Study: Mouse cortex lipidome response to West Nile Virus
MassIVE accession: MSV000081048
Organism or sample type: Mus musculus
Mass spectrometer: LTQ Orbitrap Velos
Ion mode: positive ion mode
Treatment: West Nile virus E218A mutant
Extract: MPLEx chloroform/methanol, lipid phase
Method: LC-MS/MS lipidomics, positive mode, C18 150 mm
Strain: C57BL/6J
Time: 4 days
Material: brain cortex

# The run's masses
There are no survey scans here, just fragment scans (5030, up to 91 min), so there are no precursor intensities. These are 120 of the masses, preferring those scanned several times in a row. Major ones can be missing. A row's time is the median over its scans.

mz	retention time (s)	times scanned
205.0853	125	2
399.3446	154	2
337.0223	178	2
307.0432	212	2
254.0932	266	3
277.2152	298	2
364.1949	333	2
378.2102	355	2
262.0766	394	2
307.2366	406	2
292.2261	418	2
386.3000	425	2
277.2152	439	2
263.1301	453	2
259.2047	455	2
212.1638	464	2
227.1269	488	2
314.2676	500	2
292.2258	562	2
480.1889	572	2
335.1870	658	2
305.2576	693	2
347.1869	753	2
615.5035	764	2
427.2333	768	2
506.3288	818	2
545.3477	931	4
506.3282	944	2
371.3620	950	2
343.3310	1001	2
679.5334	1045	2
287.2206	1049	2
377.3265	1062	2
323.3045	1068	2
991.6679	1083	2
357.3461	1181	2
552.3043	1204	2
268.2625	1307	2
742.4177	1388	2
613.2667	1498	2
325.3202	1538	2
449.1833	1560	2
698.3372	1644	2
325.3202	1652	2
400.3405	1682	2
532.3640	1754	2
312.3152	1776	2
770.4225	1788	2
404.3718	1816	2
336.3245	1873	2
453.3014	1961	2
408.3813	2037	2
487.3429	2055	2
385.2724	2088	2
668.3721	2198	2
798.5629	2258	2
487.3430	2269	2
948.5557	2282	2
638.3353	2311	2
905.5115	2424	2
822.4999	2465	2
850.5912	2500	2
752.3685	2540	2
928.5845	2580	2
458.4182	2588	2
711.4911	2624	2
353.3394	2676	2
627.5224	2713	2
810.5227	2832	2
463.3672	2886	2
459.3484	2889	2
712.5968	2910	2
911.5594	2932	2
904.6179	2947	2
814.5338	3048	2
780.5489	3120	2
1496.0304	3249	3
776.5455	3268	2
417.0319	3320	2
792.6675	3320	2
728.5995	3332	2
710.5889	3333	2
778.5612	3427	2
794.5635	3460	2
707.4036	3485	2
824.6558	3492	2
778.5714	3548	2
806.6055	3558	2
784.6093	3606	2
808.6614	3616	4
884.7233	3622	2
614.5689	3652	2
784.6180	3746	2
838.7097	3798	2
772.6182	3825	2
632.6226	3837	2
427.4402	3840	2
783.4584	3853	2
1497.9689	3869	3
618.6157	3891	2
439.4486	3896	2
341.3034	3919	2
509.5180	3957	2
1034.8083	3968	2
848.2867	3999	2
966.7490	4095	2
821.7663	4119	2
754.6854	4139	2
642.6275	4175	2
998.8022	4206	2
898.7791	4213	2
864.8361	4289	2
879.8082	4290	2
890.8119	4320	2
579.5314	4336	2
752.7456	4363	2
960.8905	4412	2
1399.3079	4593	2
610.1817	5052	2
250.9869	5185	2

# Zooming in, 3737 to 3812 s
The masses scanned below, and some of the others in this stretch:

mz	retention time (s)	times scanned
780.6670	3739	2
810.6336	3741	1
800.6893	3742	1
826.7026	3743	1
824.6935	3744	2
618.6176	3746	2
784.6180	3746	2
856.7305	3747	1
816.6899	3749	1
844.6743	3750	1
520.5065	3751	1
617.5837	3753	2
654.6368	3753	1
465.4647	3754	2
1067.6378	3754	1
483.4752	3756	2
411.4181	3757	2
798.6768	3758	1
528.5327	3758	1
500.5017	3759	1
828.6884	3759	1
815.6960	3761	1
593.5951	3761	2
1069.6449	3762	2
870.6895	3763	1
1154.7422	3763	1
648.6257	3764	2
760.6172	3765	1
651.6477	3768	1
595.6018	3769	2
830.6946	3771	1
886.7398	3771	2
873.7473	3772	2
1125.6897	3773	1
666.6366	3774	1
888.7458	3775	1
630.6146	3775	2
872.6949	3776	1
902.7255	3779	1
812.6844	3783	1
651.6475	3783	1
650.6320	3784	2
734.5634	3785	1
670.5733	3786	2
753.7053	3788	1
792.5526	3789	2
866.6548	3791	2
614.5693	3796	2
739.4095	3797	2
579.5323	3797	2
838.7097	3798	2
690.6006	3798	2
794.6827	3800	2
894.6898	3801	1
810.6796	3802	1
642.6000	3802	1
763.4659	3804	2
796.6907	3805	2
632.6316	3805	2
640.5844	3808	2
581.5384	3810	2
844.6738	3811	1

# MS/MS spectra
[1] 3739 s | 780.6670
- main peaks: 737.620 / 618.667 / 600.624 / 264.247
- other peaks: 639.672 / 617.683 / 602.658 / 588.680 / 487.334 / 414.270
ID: The ion is C47H90NO7+. This scan alone may not settle the call.

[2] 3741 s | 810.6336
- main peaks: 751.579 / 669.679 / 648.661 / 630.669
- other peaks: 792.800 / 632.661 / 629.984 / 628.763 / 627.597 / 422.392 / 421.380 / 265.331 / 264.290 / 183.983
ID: Ion formula probably C47H89NO7P+. This scan alone may not settle the call.

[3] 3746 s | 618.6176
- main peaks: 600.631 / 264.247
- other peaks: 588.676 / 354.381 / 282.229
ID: Reads as inorganic or metal-containing ion. Estimated probability 0.80.

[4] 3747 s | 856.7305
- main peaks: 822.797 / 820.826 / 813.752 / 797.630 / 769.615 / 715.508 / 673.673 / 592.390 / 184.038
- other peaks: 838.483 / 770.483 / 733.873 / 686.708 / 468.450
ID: Ion formula probably C54H98NO6+. This scan alone may not settle the call.

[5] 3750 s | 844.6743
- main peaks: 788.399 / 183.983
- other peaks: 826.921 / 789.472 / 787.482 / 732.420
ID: The ion is C48H95NO8P+. This scan alone may not settle the call. Much of the strong signal is not assigned to this ion.

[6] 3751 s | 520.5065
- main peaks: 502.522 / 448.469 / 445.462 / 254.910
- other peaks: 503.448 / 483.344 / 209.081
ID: The ion is C34H66NO2+. This scan alone may not settle the call.

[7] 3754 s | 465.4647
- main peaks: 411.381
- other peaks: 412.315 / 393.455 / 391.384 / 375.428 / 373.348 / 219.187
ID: Ion formula probably C31H61O2+. This ion alone may not settle the call. Much of the strong signal is not assigned to this ion.

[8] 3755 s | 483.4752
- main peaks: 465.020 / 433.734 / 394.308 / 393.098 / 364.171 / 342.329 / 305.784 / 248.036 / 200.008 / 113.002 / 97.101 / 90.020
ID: The ion is C31H63O3+. This scan alone may not settle the call.

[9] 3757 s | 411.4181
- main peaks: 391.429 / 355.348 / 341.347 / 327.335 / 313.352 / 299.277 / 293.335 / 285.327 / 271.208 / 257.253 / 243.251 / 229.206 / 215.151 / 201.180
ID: Ion formula probably C27H55O2+. This scan alone may not settle the call. Much of the strong signal is not assigned to this ion.

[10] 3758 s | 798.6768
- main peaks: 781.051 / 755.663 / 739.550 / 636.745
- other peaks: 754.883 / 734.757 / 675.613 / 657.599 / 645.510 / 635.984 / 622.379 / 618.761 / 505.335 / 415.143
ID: Ion formula probably C47H92NO8+.

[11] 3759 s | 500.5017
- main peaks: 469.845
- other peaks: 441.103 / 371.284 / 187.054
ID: Ion formula probably C31H66NO3+.

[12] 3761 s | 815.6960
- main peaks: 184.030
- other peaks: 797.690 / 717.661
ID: Ion formula probably C47H96N2O6P+. Estimated probability 0.85.
Peaks: 797.690 C47H94N2O5P+

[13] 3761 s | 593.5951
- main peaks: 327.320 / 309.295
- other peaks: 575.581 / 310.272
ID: Ion formula probably C38H77N2O2+. This scan alone may not settle the call. Much of the strong signal is not assigned to this ion.

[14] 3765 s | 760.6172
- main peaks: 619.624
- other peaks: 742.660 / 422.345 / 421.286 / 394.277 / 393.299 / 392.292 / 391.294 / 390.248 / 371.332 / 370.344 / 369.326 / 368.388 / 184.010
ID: Ion formula probably C43H87NO7P+. Estimated probability 0.71.
Peaks: 393.299 C24H41O4+; 392.292 C20H43NO4P+

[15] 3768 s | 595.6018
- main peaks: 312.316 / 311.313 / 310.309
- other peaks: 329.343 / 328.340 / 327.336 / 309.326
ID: Ion formula probably C38H77N2O2+. The selected precursor is its M+2 isotope peak.

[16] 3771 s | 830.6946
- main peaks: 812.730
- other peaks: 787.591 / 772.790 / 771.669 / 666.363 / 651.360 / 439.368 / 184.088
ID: Ion formula probably C48H97NO7P+. This scan alone may not settle the call. Much of the strong signal is not assigned to this ion.

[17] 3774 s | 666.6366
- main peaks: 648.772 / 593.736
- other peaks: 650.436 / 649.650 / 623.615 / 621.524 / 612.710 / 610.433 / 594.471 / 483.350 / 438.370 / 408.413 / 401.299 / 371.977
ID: Ion formula probably C42H84NO4+. This scan alone may not settle the call. Much of the strong signal is not assigned to this ion.

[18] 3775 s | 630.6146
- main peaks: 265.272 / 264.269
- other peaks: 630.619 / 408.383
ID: C42H80NO2+; most likely C42H81NO3 as [M+H-H2O]+. No structure assigned. Estimated probability 0.84. Likely class: Sphingolipids.
Peaks: 630.619 C42H80NO2+ (precursor); 264.269 C18H34N+

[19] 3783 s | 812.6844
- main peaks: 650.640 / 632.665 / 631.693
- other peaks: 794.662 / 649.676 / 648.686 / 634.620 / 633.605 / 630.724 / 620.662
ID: Ion formula probably C48H92NO8+. The selected precursor is its M+2 isotope peak.

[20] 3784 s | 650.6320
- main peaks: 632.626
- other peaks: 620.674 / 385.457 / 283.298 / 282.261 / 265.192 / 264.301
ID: Reads as inorganic or metal-containing ion. This scan alone may not settle the call. Estimated probability 0.77.

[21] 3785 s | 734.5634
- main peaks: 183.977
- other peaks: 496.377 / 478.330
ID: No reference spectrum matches. Formula candidates: C40H81NO8P+, score 0.15.

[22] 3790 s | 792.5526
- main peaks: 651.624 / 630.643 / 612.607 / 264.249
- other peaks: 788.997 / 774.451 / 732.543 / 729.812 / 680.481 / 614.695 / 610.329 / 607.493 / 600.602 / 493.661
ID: The ion is C45H79NO8P+. This scan alone may not settle the call. Much of the strong signal is not assigned to this ion.

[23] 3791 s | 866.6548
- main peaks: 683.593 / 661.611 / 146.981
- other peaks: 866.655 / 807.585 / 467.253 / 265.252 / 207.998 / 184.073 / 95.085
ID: Tentatively the lipid PC 40:1 (C48H94NO8P, [M+Na]+). This scan alone may not settle the call. Estimated probability 0.51.
Peaks: 866.655 C48H94NNaO8P+ (precursor); 807.585 C45H85NaO8P+; 146.981 C2H5NaO4P+

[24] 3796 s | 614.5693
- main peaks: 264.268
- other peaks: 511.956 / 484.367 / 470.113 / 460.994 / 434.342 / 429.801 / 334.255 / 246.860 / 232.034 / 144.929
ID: Ion formula probably C37H76NO5+. Estimated probability 0.51.
Peaks: 264.268 C18H34N+

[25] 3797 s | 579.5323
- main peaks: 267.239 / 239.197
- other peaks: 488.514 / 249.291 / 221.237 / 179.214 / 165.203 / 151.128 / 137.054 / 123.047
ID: The ion is C37H71O4+. This scan alone may not settle the call.

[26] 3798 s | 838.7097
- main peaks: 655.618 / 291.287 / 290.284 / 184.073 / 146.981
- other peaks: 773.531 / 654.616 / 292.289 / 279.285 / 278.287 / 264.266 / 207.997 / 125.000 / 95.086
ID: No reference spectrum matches. Formula: undetermined. By mass alone: 95.086 C7H11+.

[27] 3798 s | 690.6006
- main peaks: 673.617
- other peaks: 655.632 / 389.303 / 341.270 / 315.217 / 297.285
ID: Reads as inorganic or metal-containing ion. Estimated probability 0.80.

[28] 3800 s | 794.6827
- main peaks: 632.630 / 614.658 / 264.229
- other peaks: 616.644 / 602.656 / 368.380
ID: Tentatively the lipid HexCer 42:1;O2 (C48H93NO8, [M+H-H2O]+). Estimated probability 0.65.
Peaks: 632.630 C42H82NO2+; 614.658 C43H84N+

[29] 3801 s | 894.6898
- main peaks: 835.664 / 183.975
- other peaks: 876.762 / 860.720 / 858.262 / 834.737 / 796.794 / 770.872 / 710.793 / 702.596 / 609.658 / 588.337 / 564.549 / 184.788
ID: Ion formula probably C52H97NO8P+. This scan alone may not settle the call.

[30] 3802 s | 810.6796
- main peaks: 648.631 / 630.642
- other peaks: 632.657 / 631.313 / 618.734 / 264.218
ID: Ion formula probably C48H92NO8+. This scan alone may not settle the call.

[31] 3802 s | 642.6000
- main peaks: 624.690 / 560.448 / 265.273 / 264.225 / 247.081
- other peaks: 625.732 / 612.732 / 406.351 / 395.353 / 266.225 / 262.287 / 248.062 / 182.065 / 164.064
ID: Ion formula probably C39H80NO5+. This scan alone may not settle the call.

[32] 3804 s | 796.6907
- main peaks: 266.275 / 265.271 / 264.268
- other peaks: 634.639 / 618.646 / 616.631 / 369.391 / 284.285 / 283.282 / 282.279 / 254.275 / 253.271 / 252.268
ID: Ion formula probably C48H92NO7+. The selected precursor is its M+2 isotope peak.

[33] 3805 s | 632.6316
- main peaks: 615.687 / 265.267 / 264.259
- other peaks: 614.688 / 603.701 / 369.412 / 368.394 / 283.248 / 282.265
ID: The ion is C42H82NO2+. This scan alone may not settle the call. Much of the strong signal is not assigned to this ion.

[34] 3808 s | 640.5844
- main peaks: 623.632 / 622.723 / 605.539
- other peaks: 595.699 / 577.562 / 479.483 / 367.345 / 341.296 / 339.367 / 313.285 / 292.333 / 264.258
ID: Ion formula probably C39H78NO5+. Much of the strong signal is not assigned to this ion.

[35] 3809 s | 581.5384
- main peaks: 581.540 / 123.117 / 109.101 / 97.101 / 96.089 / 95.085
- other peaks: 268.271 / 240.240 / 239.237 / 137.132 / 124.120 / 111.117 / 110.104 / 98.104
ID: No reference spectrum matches. Formula candidates: C39H69N2O+, score 0.32. By mass alone: 137.132 C10H17+, 123.117 C9H15+, 111.117 C8H15+, 109.101 C8H13+, 97.101 C7H13+, 95.085 C7H11+.

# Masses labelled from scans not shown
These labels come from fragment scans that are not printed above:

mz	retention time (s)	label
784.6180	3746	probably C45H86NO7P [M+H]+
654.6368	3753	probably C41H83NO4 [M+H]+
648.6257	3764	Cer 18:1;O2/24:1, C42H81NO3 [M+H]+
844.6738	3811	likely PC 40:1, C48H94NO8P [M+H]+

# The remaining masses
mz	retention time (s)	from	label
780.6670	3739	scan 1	probably C47H90NO7+
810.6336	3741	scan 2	tentatively C47H89NO7P+
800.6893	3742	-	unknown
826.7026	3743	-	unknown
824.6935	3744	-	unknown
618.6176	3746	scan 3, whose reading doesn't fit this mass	unknown
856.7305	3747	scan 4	tentatively C54H98NO6+
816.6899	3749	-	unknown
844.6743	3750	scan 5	probably C48H95NO8P+ (the spectrum may be mixed)
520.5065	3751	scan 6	probably C34H66NO2+
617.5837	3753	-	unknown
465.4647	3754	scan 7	tentatively C31H61O2+ (the spectrum may be mixed)
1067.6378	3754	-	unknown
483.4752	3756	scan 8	probably C31H63O3+
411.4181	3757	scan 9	tentatively C27H55O2+ (the spectrum may be mixed)
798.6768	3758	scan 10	tentatively C47H92NO8+
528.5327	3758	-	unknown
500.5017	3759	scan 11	tentatively C31H66NO3+
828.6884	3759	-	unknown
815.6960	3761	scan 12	tentatively C47H96N2O6P+
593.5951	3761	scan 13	tentatively C38H77N2O2+ (the spectrum may be mixed)
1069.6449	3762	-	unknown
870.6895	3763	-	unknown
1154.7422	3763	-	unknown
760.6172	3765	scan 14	tentatively C43H87NO7P+
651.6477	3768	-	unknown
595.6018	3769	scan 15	perhaps an isotope peak of C38H77N2O2+
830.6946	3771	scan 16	tentatively C48H97NO7P+ (the spectrum may be mixed)
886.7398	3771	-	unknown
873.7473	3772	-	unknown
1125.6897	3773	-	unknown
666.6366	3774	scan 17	tentatively C42H84NO4+ (the spectrum may be mixed)
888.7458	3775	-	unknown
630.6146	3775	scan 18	probably C42H81NO3 [M+H-H2O]+
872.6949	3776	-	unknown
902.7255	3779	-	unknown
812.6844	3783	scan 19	perhaps an isotope peak of C48H92NO8+
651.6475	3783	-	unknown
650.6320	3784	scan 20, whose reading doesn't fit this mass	unknown
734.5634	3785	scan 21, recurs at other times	unknown (perhaps background, or a peak's tail)
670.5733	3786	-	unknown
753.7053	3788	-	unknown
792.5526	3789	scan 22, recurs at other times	probably C45H79NO8P+ (the spectrum may be mixed) (perhaps background, or a peak's tail)
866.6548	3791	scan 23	tentatively PC 40:1, C48H94NO8P [M+Na]+
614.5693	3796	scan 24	tentatively C37H76NO5+
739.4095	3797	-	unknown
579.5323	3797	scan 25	probably C37H71O4+
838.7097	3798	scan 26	unknown
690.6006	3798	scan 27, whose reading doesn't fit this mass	unknown
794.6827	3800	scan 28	tentatively HexCer 42:1;O2, C48H93NO8 [M+H-H2O]+
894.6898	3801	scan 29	tentatively C52H97NO8P+
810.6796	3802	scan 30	tentatively C48H92NO8+
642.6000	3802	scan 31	tentatively C39H80NO5+
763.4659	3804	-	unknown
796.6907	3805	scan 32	perhaps an isotope peak of C48H92NO7+
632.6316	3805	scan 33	probably C42H82NO2+ (the spectrum may be mixed)
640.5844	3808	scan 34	tentatively C39H78NO5+ (the spectrum may be mixed)
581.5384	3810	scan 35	unknown